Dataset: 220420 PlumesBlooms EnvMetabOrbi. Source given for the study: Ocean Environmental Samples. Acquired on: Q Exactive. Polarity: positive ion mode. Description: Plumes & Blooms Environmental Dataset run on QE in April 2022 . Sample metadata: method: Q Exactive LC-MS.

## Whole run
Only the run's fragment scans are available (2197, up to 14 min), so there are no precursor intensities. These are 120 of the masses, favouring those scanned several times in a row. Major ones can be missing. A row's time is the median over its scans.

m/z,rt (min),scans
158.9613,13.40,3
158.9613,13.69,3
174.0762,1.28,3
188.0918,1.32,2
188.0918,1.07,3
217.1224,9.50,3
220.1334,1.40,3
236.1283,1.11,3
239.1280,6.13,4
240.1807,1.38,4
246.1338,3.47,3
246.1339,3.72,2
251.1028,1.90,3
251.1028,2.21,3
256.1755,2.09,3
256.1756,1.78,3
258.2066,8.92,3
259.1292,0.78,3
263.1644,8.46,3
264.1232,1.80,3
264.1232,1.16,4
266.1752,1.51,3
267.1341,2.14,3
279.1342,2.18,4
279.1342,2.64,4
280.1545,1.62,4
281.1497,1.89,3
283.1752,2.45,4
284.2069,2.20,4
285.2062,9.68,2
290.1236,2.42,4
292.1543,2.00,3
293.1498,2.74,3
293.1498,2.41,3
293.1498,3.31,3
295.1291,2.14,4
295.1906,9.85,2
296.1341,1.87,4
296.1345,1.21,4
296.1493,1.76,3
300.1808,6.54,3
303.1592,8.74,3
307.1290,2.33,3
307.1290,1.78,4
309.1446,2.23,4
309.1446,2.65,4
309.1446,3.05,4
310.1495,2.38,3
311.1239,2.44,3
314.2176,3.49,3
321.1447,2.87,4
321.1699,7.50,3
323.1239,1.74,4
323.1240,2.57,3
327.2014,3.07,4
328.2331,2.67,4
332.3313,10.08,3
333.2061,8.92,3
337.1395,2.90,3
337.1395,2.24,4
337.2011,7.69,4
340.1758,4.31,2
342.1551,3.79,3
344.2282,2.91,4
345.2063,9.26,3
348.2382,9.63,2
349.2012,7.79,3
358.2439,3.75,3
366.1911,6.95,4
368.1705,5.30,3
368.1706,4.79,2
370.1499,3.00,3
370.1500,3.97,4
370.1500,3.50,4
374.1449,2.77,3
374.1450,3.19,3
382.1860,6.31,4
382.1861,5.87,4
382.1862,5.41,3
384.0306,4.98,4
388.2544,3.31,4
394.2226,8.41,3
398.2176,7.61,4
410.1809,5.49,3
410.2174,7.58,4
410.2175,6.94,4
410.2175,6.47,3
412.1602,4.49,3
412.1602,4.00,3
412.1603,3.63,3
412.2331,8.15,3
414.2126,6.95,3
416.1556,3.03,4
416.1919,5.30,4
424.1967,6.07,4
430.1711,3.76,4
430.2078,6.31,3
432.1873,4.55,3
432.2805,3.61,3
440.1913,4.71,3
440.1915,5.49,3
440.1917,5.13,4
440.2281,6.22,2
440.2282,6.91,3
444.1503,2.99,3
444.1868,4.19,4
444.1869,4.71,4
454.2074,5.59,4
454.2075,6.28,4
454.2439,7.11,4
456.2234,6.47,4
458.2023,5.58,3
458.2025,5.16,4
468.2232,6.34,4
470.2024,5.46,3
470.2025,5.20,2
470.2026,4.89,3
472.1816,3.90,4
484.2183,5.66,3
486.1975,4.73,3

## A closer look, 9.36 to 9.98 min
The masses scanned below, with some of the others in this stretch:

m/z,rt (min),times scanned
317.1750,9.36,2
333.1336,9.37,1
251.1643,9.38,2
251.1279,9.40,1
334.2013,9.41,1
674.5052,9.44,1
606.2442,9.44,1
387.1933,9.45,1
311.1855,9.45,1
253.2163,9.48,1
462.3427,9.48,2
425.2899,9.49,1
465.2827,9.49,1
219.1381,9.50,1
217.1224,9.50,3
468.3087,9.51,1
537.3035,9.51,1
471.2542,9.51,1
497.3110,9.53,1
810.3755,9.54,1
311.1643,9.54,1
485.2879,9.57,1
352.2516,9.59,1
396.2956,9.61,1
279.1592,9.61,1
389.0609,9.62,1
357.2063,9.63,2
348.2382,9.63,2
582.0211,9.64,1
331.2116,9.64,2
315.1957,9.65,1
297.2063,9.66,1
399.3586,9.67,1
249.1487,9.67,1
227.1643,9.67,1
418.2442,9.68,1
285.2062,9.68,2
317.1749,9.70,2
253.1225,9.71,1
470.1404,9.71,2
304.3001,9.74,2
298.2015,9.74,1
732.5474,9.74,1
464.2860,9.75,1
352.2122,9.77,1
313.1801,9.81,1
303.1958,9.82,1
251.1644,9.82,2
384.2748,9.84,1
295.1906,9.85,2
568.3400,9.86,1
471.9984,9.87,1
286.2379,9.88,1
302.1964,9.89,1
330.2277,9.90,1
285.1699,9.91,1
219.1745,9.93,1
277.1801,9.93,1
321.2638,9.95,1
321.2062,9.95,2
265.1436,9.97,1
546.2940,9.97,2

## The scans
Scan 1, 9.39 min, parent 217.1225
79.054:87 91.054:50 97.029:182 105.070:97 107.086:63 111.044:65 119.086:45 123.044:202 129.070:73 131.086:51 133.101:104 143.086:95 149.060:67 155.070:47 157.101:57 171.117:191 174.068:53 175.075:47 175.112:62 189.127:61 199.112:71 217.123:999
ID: Ion formula C14H17O2+; adduct and structure open.
Peak formulas, by exact mass: 217.123 = precursor; 199.112 = C14H15O+; 189.127 = C13H17O+; 175.112 = C12H15O+; 175.075 = C11H11O2+; 174.068 = C11H10O2+•; 171.117 = C13H15+; 157.101 = C12H13+; 149.060 = C9H9O2+; 143.086 = C11H11+; 133.101 = C10H13+; 131.086 = C10H11+; 129.070 = C10H9+; 123.044 = C7H7O2+; 119.086 = C9H11+; 111.044 = C6H7O2+; 107.086 = C8H11+; 105.070 = C8H9+; 97.029 = C5H5O2+; 91.054 = C7H7+; 79.054 = C6H7+

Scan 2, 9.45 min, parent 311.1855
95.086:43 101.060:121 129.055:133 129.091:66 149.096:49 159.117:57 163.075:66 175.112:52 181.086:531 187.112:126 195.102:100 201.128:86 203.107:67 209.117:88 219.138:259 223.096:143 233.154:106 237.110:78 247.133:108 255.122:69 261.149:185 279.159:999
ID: Ion formula C17H27O5+; adduct and structure open. Another ion of the same compound would help confirm this.
Peak formulas, by exact mass: 279.159 = C16H23O4+; 261.149 = C16H21O3+; 255.122 = C13H19O5+; 247.133 = C15H19O3+; 233.154 = C15H21O2+; 223.096 = C12H15O4+; 219.138 = C14H19O2+; 209.117 = C12H17O3+; 201.128 = C14H17O+; 195.102 = C11H15O3+; 181.086 = C10H13O3+; 175.112 = C12H15O+; 163.075 = C10H11O2+; 159.117 = C12H15+; 149.096 = C10H13O+; 129.091 = C7H13O2+; 129.055 = C6H9O3+; 101.060 = C5H9O2+; 95.086 = C7H11+

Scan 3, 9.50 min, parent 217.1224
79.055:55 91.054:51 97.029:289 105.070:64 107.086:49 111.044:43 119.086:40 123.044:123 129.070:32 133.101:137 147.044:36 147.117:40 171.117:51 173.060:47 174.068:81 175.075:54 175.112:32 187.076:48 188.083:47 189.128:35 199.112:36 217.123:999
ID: Ion formula C14H17O2+; adduct and structure open.
Peak formulas, by exact mass: 217.123 = precursor; 199.112 = C14H15O+; 189.128 = C13H17O+; 188.083 = C12H12O2+•; 187.076 = C12H11O2+; 175.112 = C12H15O+; 175.075 = C11H11O2+; 174.068 = C11H10O2+•; 173.060 = C11H9O2+; 171.117 = C13H15+; 147.117 = C11H15+; 147.044 = C9H7O2+; 133.101 = C10H13+; 129.070 = C10H9+; 123.044 = C7H7O2+; 119.086 = C9H11+; 111.044 = C6H7O2+; 107.086 = C8H11+; 105.070 = C8H9+; 97.029 = C5H5O2+; 91.054 = C7H7+; 79.055 = C6H7+

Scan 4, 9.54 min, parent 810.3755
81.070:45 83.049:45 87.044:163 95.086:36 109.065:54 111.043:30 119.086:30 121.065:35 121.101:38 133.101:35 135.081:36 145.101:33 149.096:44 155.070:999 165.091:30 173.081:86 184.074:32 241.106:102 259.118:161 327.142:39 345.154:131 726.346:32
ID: Likely CC(O)CC(=O)OC(C)CC(=O)OC(C)CC(=O)OC(C)CC(=O)OC(C)CC(=O)OC(C)CC(=O)OC(C)CC(=O)OC(C)CC(=O)OC(C)CC(=O)O (C36H56O19, [M+NH4]+). Class: Carboxylic acids and derivatives.
Ranked candidates for C36H56O19 [M+NH4]+: CC(O)CC(=O)OC(C)CC(=O)OC(C)CC(=O)OC(C)CC(=O)OC(C)CC(=O)OC(C)CC(=O)OC(C)CC(=O)OC(C)CC(=O)OC(C)CC(=O)O: 72%; not listed: 28%
Peak formulas, by exact mass: 345.154 = C16H25O8+; 259.118 = C12H19O6+; 173.081 = C8H13O4+; 155.070 = C8H11O3+; 149.096 = C10H13O+; 109.065 = C7H9O+; 87.044 = C4H7O2+; 83.049 = C5H7O+; 81.070 = C6H9+

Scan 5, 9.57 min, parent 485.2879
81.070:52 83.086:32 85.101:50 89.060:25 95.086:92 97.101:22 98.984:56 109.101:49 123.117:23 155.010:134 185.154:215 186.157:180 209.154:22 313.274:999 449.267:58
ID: A weak lead: LPG 16:0, C22H45O9P, [M+H]+.
Peak formulas, by exact mass: 449.267 = C22H42O7P+; 313.274 = C19H37O3+; 185.154 = C11H21O2+; 155.010 = C3H8O5P+; 109.101 = C8H13+; 98.984 = H4O4P+; 95.086 = C7H11+; 85.101 = C6H13+; 81.070 = C6H9+

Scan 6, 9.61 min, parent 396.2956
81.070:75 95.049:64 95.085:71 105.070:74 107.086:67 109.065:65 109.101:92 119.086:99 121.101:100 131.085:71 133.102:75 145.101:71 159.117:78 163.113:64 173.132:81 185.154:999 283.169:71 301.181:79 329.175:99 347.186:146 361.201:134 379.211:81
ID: Formula candidates: C19H42NO7+ 0.26. Low-mass fragments fit 173.132 C13H17+, 145.101 C11H13+, 133.102 C10H13+, 131.085 C10H11+, 121.101 C9H13+, 119.086 C9H11+, 109.101 C8H13+, 109.065 C7H9O+, 107.086 C8H11+, 105.070 C8H9+, 95.085 C7H11+, 95.049 C6H7O+, 81.070 C6H9+.

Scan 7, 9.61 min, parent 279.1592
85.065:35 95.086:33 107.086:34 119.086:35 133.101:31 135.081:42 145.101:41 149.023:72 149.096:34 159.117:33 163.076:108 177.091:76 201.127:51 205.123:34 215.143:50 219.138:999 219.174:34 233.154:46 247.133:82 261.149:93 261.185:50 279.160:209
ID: Likely formula C16H22O4 ([M+H]+, ion C16H23O4+).
Peak formulas, by exact mass: 279.160 = precursor; 261.149 = C16H21O3+; 247.133 = C15H19O3+; 233.154 = C15H21O2+; 219.138 = C14H19O2+; 215.143 = C15H19O+; 201.127 = C14H17O+; 177.091 = C11H13O2+; 163.076 = C10H11O2+; 149.023 = C8H5O3+; 145.101 = C11H13+; 135.081 = C9H11O+

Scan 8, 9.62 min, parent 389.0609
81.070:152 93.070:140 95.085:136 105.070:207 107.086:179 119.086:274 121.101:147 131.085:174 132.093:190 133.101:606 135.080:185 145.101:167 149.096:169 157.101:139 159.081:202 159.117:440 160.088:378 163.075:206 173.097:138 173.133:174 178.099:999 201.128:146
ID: Formula candidates: C13H19NaO10P+ 0.26. Low-mass fragments fit 173.133 C13H17+, 159.117 C12H15+, 157.101 C12H13+, 149.096 C10H13O+, 145.101 C11H13+, 135.080 C9H11O+, 133.101 C10H13+, 131.085 C10H11+, 121.101 C9H13+, 119.086 C9H11+, 107.086 C8H11+, 105.070 C8H9+, 95.085 C7H11+, 93.070 C7H9+, 81.070 C6H9+.

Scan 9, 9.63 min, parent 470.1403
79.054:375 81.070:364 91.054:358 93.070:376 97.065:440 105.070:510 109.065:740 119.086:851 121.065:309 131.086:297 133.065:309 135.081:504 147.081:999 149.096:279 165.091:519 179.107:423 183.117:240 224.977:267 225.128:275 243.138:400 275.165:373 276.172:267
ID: Low-mass fragments fit 165.091 C10H13O2+, 149.096 C10H13O+, 135.081 C9H11O+, 131.086 C10H11+, 121.065 C8H9O+, 119.086 C9H11+, 109.065 C7H9O+, 105.070 C8H9+, 97.065 C6H9O+, 93.070 C7H9+, 91.054 C7H7+, 81.070 C6H9+, 79.054 C6H7+. Commonly read as 91.054 (benzyl or tropylium), though other structures fit.

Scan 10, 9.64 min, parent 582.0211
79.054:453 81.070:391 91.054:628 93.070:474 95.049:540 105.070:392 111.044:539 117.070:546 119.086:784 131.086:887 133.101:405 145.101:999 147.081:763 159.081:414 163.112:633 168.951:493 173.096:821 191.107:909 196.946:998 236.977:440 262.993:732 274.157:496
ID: Low-mass fragments fit 163.112 C11H15O+, 145.101 C11H13+, 133.101 C10H13+, 131.086 C10H11+, 119.086 C9H11+, 117.070 C9H9+, 111.044 C6H7O2+, 105.070 C8H9+, 95.049 C6H7O+, 93.070 C7H9+, 91.054 C7H7+, 81.070 C6H9+, 79.054 C6H7+. Commonly read as 91.054 (benzyl or tropylium), though other structures fit.

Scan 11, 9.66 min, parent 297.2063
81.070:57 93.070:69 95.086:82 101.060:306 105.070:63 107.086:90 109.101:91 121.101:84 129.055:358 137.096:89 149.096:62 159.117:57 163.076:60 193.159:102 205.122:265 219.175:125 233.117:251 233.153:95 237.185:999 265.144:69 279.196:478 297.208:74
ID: Tentative composition C17H29O4+.
Peak formulas, by exact mass: 297.208 = precursor; 279.196 = C17H27O3+; 237.185 = C15H25O2+; 233.153 = C15H21O2+; 219.175 = C15H23O+; 193.159 = C13H21O+; 163.076 = C10H11O2+; 159.117 = C12H15+; 149.096 = C10H13O+; 137.096 = C9H13O+; 129.055 = C6H9O3+; 121.101 = C9H13+; 109.101 = C8H13+; 107.086 = C8H11+; 105.070 = C8H9+; 101.060 = C5H9O2+; 95.086 = C7H11+; 93.070 = C7H9+; 81.070 = C6H9+

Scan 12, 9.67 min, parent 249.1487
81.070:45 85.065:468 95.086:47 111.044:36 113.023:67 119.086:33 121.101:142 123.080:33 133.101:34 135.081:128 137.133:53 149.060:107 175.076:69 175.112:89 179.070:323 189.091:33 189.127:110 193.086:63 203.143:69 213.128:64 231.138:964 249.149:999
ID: Likely formula C15H20O3 ([M+H]+, ion C15H21O3+).
Peak formulas, by exact mass: 249.149 = precursor; 231.138 = C15H19O2+; 213.128 = C15H17O+; 203.143 = C14H19O+; 193.086 = C11H13O3+; 189.127 = C13H17O+; 179.070 = C10H11O3+; 175.112 = C12H15O+; 175.076 = C11H11O2+; 149.060 = C9H9O2+; 137.133 = C10H17+; 135.081 = C9H11O+; 121.101 = C9H13+; 113.023 = C5H5O3+; 95.086 = C7H11+; 85.065 = C5H9O+; 81.070 = C6H9+

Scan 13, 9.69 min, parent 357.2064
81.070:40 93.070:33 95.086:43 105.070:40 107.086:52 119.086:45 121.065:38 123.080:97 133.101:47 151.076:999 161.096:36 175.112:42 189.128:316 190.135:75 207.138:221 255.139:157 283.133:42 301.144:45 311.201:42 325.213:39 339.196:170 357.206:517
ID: Ion formula C22H29O4+; adduct and structure open.
Peak formulas, by exact mass: 357.206 = precursor; 339.196 = C22H27O3+; 311.201 = C21H27O2+; 301.144 = C18H21O4+; 283.133 = C18H19O3+; 255.139 = C17H19O2+; 207.138 = C13H19O2+; 189.128 = C13H17O+; 175.112 = C12H15O+; 151.076 = C9H11O2+; 133.101 = C10H13+; 123.080 = C8H11O+; 119.086 = C9H11+; 107.086 = C8H11+; 105.070 = C8H9+; 95.086 = C7H11+

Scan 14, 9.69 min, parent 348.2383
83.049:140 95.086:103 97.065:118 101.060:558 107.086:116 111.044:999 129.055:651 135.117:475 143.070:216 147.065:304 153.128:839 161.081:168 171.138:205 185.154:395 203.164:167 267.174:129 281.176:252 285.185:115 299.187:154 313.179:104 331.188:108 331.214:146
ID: Likely formula C17H30O6 ([M+NH4]+, ion C17H34NO6+). Class: Fatty Acyls.
Peak formulas, by exact mass: 281.176 = C16H25O4+; 203.164 = C11H23O3+; 185.154 = C11H21O2+; 171.138 = C10H19O2+; 161.081 = C7H13O4+; 153.128 = C10H17O+; 147.065 = C6H11O4+; 143.070 = C7H11O3+; 135.117 = C10H15+; 129.055 = C6H9O3+; 111.044 = C6H7O2+; 107.086 = C8H11+; 101.060 = C5H9O2+; 97.065 = C6H9O+; 95.086 = C7H11+; 83.049 = C5H7O+

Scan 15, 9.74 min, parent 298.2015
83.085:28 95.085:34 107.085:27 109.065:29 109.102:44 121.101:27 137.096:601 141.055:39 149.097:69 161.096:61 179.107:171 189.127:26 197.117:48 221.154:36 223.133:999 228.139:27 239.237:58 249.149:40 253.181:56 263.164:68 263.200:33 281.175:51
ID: Ion formula C16H28NO4+; adduct and structure open.
Peak formulas, by exact mass: 281.175 = C16H25O4+; 263.164 = C16H23O3+; 253.181 = C15H25O3+; 223.133 = C13H19O3+; 197.117 = C11H17O3+; 179.107 = C11H15O2+; 161.096 = C11H13O+; 149.097 = C10H13O+; 137.096 = C9H13O+; 109.102 = C8H13+

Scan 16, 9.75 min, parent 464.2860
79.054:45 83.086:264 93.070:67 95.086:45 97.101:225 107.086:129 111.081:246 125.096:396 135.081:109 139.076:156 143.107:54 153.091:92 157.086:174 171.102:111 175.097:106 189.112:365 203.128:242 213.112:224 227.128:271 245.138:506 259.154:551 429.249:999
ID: Likely formula C22H38O9 ([M+NH4]+, ion C22H42NO9+).
Ranked candidates for C22H38O9 [M+NH4]+: COC(=O)CCCCCCCC(=O)OCC(O)COC(=O)CCCCCCCC(=O)O (in silico): 5%; COC(=O)CCCCCCCC(=O)OC(CO)COC(=O)CCCCCCCC(=O)O (in silico): 4%; COC(=O)CCCCCCCC(=O)OCC(CO)OC(=O)CCCCCCCC(=O)O (in silico): 4%; not listed: 87%
Peak formulas, by exact mass: 429.249 = C22H37O8+; 259.154 = C13H23O5+; 245.138 = C12H21O5+; 227.128 = C12H19O4+; 213.112 = C11H17O4+; 203.128 = C10H19O4+; 189.112 = C9H17O4+; 175.097 = C8H15O4+; 171.102 = C9H15O3+; 157.086 = C8H13O3+; 153.091 = C9H13O2+; 143.107 = C8H15O2+; 139.076 = C8H11O2+; 135.081 = C9H11O+; 125.096 = C8H13O+; 111.081 = C7H11O+; 107.086 = C8H11+; 97.101 = C7H13+; 95.086 = C7H11+; 93.070 = C7H9+; 83.086 = C6H11+; 79.054 = C6H7+

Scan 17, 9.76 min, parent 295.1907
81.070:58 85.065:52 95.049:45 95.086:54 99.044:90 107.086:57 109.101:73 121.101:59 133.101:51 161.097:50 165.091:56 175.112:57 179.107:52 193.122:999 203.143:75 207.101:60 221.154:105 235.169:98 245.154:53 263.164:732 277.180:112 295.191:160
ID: Likely formula C17H26O4 ([M+H]+, ion C17H27O4+).
Peak formulas, by exact mass: 295.191 = precursor; 277.180 = C17H25O3+; 263.164 = C16H23O3+; 245.154 = C16H21O2+; 235.169 = C15H23O2+; 221.154 = C14H21O2+; 207.101 = C12H15O3+; 203.143 = C14H19O+; 193.122 = C12H17O2+; 179.107 = C11H15O2+; 175.112 = C12H15O+; 165.091 = C10H13O2+; 161.097 = C11H13O+; 133.101 = C10H13+; 121.101 = C9H13+; 109.101 = C8H13+; 107.086 = C8H11+; 99.044 = C5H7O2+; 95.086 = C7H11+; 95.049 = C6H7O+; 85.065 = C5H9O+; 81.070 = C6H9+

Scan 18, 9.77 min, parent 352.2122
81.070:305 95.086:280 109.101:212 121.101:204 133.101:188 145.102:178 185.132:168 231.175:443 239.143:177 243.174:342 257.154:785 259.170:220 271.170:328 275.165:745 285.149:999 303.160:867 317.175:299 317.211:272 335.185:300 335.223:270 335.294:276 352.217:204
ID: Ion formula C19H30NO5+; adduct and structure open.
Peak formulas, by exact mass: 335.185 = C19H27O5+; 317.175 = C19H25O4+; 303.160 = C18H23O4+; 285.149 = C18H21O3+; 275.165 = C17H23O3+; 271.170 = C18H23O2+; 259.170 = C17H23O2+; 257.154 = C17H21O2+; 243.174 = C17H23O+; 239.143 = C17H19O+; 231.175 = C16H23O+; 185.132 = C14H17+; 145.102 = C11H13+; 133.101 = C10H13+; 121.101 = C9H13+; 109.101 = C8H13+; 95.086 = C7H11+; 81.070 = C6H9+

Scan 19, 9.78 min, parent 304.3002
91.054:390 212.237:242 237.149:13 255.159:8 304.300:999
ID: Benzododecinium, CCCCCCCCCCCC[N+](C)(C)Cc1ccccc1 or a close isomer (C21H38N, [M]+). Class: Benzene and substituted derivatives.
Peak formulas, by exact mass: 304.300 = precursor; 212.237 = C14H30N+; 91.054 = C7H7+

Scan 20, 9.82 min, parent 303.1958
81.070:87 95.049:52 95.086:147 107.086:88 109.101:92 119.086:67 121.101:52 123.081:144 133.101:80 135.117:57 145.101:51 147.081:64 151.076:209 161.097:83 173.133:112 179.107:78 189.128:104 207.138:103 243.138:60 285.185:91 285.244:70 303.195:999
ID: Ion formula C19H27O3+; adduct and structure open.
Peak formulas, by exact mass: 303.195 = precursor; 285.185 = C19H25O2+; 243.138 = C16H19O2+; 207.138 = C13H19O2+; 189.128 = C13H17O+; 179.107 = C11H15O2+; 173.133 = C13H17+; 161.097 = C11H13O+; 151.076 = C9H11O2+; 147.081 = C10H11O+; 145.101 = C11H13+; 135.117 = C10H15+; 133.101 = C10H13+; 123.081 = C8H11O+; 121.101 = C9H13+; 119.086 = C9H11+; 109.101 = C8H13+; 107.086 = C8H11+; 95.086 = C7H11+; 95.049 = C6H7O+; 81.070 = C6H9+

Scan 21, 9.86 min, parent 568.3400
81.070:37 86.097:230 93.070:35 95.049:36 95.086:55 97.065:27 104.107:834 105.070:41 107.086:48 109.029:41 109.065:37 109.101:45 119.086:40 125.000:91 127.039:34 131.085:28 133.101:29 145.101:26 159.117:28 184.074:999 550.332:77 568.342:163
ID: Lipid: LPC 22:6 (C30H50NO7P, [M+H]+).
Peak formulas, by exact mass: 568.342 = precursor; 184.074 = C5H15NO4P+; 125.000 = C2H6O4P+; 119.086 = C9H11+; 109.101 = C8H13+; 109.029 = C6H5O2+; 107.086 = C8H11+; 105.070 = C8H9+; 104.107 = C5H14NO+; 95.086 = C7H11+; 86.097 = C5H12N+

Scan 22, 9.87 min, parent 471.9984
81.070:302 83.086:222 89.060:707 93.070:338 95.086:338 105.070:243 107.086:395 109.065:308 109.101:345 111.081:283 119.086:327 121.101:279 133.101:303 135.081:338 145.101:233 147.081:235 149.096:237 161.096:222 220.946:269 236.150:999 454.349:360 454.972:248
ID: Precursor loses NH3 to 454.972. Low-mass fragments fit 149.096 C10H13O+, 145.101 C11H13+, 135.081 C9H11O+, 133.101 C10H13+, 121.101 C9H13+, 119.086 C9H11+, 111.081 C7H11O+, 109.101 C8H13+, 109.065 C7H9O+, 107.086 C8H11+, 105.070 C8H9+, 95.086 C7H11+, 93.070 C7H9+, 89.060 C4H9O2+, 83.086 C6H11+, 81.070 C6H9+. Commonly read as 89.060 (polyethylene glycol unit), though other structures fit.

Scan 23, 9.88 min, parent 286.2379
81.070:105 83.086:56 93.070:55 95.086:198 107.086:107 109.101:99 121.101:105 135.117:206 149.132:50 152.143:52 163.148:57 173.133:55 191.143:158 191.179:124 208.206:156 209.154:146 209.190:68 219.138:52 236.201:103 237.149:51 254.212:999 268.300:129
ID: Ion formula C16H32NO3+; adduct and structure open.
Peak formulas, by exact mass: 254.212 = C15H28NO2+; 236.201 = C15H26NO+; 209.190 = C14H25O+; 209.154 = C13H21O2+; 208.206 = C14H26N+; 191.179 = C14H23+; 191.143 = C13H19O+; 173.133 = C13H17+; 152.143 = C10H18N+; 149.132 = C11H17+; 135.117 = C10H15+; 121.101 = C9H13+; 109.101 = C8H13+; 107.086 = C8H11+; 95.086 = C7H11+; 93.070 = C7H9+; 83.086 = C6H11+; 81.070 = C6H9+

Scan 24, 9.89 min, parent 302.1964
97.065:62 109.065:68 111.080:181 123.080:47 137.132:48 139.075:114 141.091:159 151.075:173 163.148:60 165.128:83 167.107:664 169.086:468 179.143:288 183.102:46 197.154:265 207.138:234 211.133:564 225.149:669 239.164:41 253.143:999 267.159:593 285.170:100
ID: Ion formula C15H28NO5+; adduct and structure open.
Peak formulas, by exact mass: 285.170 = C15H25O5+; 267.159 = C15H23O4+; 253.143 = C14H21O4+; 239.164 = C14H23O3+; 225.149 = C13H21O3+; 211.133 = C12H19O3+; 207.138 = C13H19O2+; 197.154 = C12H21O2+; 183.102 = C10H15O3+; 179.143 = C12H19O+; 169.086 = C9H13O3+; 167.107 = C10H15O2+; 165.128 = C11H17O+; 163.148 = C12H19+; 151.075 = C9H11O2+; 141.091 = C8H13O2+; 139.075 = C8H11O2+; 137.132 = C10H17+; 123.080 = C8H11O+; 111.080 = C7H11O+; 109.065 = C7H9O+; 97.065 = C6H9O+

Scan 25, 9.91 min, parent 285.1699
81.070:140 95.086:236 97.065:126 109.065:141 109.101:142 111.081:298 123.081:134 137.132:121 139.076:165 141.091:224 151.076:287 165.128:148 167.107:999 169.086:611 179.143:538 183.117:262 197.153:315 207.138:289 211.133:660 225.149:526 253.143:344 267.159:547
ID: Likely formula C15H24O5 ([M+H]+, ion C15H25O5+).
Peak formulas, by exact mass: 267.159 = C15H23O4+; 253.143 = C14H21O4+; 225.149 = C13H21O3+; 211.133 = C12H19O3+; 207.138 = C13H19O2+; 197.153 = C12H21O2+; 183.117 = C14H15+; 179.143 = C12H19O+; 169.086 = C9H13O3+; 167.107 = C10H15O2+; 165.128 = C11H17O+; 151.076 = C9H11O2+; 141.091 = C8H13O2+; 139.076 = C8H11O2+; 137.132 = C10H17+; 123.081 = C8H11O+; 111.081 = C7H11O+; 109.101 = C8H13+; 109.065 = C7H9O+; 97.065 = C6H9O+; 95.086 = C7H11+; 81.070 = C6H9+

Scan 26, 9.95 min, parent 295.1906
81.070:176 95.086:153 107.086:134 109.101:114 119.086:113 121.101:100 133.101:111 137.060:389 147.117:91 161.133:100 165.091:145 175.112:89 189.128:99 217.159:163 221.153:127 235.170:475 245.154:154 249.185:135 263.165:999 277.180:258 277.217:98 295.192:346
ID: Likely formula C17H26O4 ([M+H]+, ion C17H27O4+).
Peak formulas, by exact mass: 295.192 = precursor; 277.180 = C17H25O3+; 263.165 = C16H23O3+; 249.185 = C16H25O2+; 245.154 = C16H21O2+; 235.170 = C15H23O2+; 221.153 = C14H21O2+; 217.159 = C15H21O+; 189.128 = C13H17O+; 175.112 = C12H15O+; 165.091 = C10H13O2+; 161.133 = C12H17+; 147.117 = C11H15+; 137.060 = C8H9O2+; 133.101 = C10H13+; 121.101 = C9H13+; 119.086 = C9H11+; 109.101 = C8H13+; 107.086 = C8H11+; 95.086 = C7H11+; 81.070 = C6H9+

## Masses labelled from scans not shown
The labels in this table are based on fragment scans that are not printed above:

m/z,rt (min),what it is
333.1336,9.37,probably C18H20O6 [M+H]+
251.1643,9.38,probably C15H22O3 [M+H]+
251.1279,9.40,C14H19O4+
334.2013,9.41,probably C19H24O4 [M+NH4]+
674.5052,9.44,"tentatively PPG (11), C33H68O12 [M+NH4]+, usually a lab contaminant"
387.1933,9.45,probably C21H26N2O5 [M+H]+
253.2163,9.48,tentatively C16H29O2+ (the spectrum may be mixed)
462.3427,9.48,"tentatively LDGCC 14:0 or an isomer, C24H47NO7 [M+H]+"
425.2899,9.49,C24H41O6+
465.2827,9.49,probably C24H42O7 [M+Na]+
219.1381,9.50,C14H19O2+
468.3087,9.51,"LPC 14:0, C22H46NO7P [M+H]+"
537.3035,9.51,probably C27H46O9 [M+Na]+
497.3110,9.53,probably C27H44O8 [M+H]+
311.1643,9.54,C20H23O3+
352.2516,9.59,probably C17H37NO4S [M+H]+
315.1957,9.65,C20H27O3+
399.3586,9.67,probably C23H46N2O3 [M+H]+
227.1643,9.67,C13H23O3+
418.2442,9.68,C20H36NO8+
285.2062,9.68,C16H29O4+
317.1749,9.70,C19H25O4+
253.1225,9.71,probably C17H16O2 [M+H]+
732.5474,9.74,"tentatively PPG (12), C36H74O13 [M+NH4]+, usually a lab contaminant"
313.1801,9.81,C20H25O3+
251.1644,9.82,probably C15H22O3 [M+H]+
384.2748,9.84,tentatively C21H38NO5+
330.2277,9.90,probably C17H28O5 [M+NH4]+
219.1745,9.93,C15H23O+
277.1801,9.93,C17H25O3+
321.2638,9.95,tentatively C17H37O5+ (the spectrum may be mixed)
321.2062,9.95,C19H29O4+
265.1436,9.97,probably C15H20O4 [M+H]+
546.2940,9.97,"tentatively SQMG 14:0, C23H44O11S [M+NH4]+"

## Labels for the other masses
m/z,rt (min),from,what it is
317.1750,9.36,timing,probably [M+H]+ of the molecule that gives 334.2013 (C19H24O4)
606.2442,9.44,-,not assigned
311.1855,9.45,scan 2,probably C17H27O5+
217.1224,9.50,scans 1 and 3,C14H17O2+
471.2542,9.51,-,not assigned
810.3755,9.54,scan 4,"likely CC(O)CC(=O)OC(C)CC(=O)OC(C)CC(=O)OC(C)CC(=O)OC(C)CC(=O)OC(C)CC(=O)OC(C)CC(=O)OC(C)CC(=O)OC(C)CC(=O)O, C36H56O19 [M+NH4]+, usually a lab contaminant"
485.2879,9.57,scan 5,"tentatively LPG 16:0, C22H45O9P [M+H]+"
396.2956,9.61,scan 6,not assigned
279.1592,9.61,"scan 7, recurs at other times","probably C16H22O4 [M+H]+ (perhaps background, or a peak's tail)"
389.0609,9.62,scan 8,not assigned
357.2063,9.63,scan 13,C22H29O4+
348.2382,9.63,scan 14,probably C17H30O6 [M+NH4]+
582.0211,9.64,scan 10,not assigned
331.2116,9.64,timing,probably [M+H]+ of the molecule that gives 348.2382 (C17H30O6)
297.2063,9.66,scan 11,tentatively C17H29O4+
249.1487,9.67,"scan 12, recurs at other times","probably C15H20O3 [M+H]+ (perhaps background, or a peak's tail)"
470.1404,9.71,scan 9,not assigned
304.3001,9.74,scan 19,"Benzododecinium or an isomer, C21H38N [M]+, usually a lab contaminant"
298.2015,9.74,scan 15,C16H28NO4+
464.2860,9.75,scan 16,probably C22H38O9 [M+NH4]+
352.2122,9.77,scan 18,C19H30NO5+
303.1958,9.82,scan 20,C19H27O3+
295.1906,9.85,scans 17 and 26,probably C17H26O4 [M+H]+
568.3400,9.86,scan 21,"LPC 22:6, C30H50NO7P [M+H]+"
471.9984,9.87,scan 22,not assigned
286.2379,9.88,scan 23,C16H32NO3+
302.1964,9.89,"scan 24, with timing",probably [M+NH4]+ of the molecule that gives 285.1699 (C15H24O5)
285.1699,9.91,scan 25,probably C15H24O5 [M+H]+

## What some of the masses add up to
- At 9.41 min, 2 masses probably come from one molecule, C19H24O4: 334.2013 [M+NH4]+ and 317.1750 [M+H]+.
- At 9.63 min, 2 masses probably come from one molecule, C17H30O6: 348.2382 [M+NH4]+ and 331.2116 [M+H]+.
- At 9.91 min, 2 masses probably come from one molecule, C15H24O5: 285.1699 [M+H]+ and 302.1964 [M+NH4]+.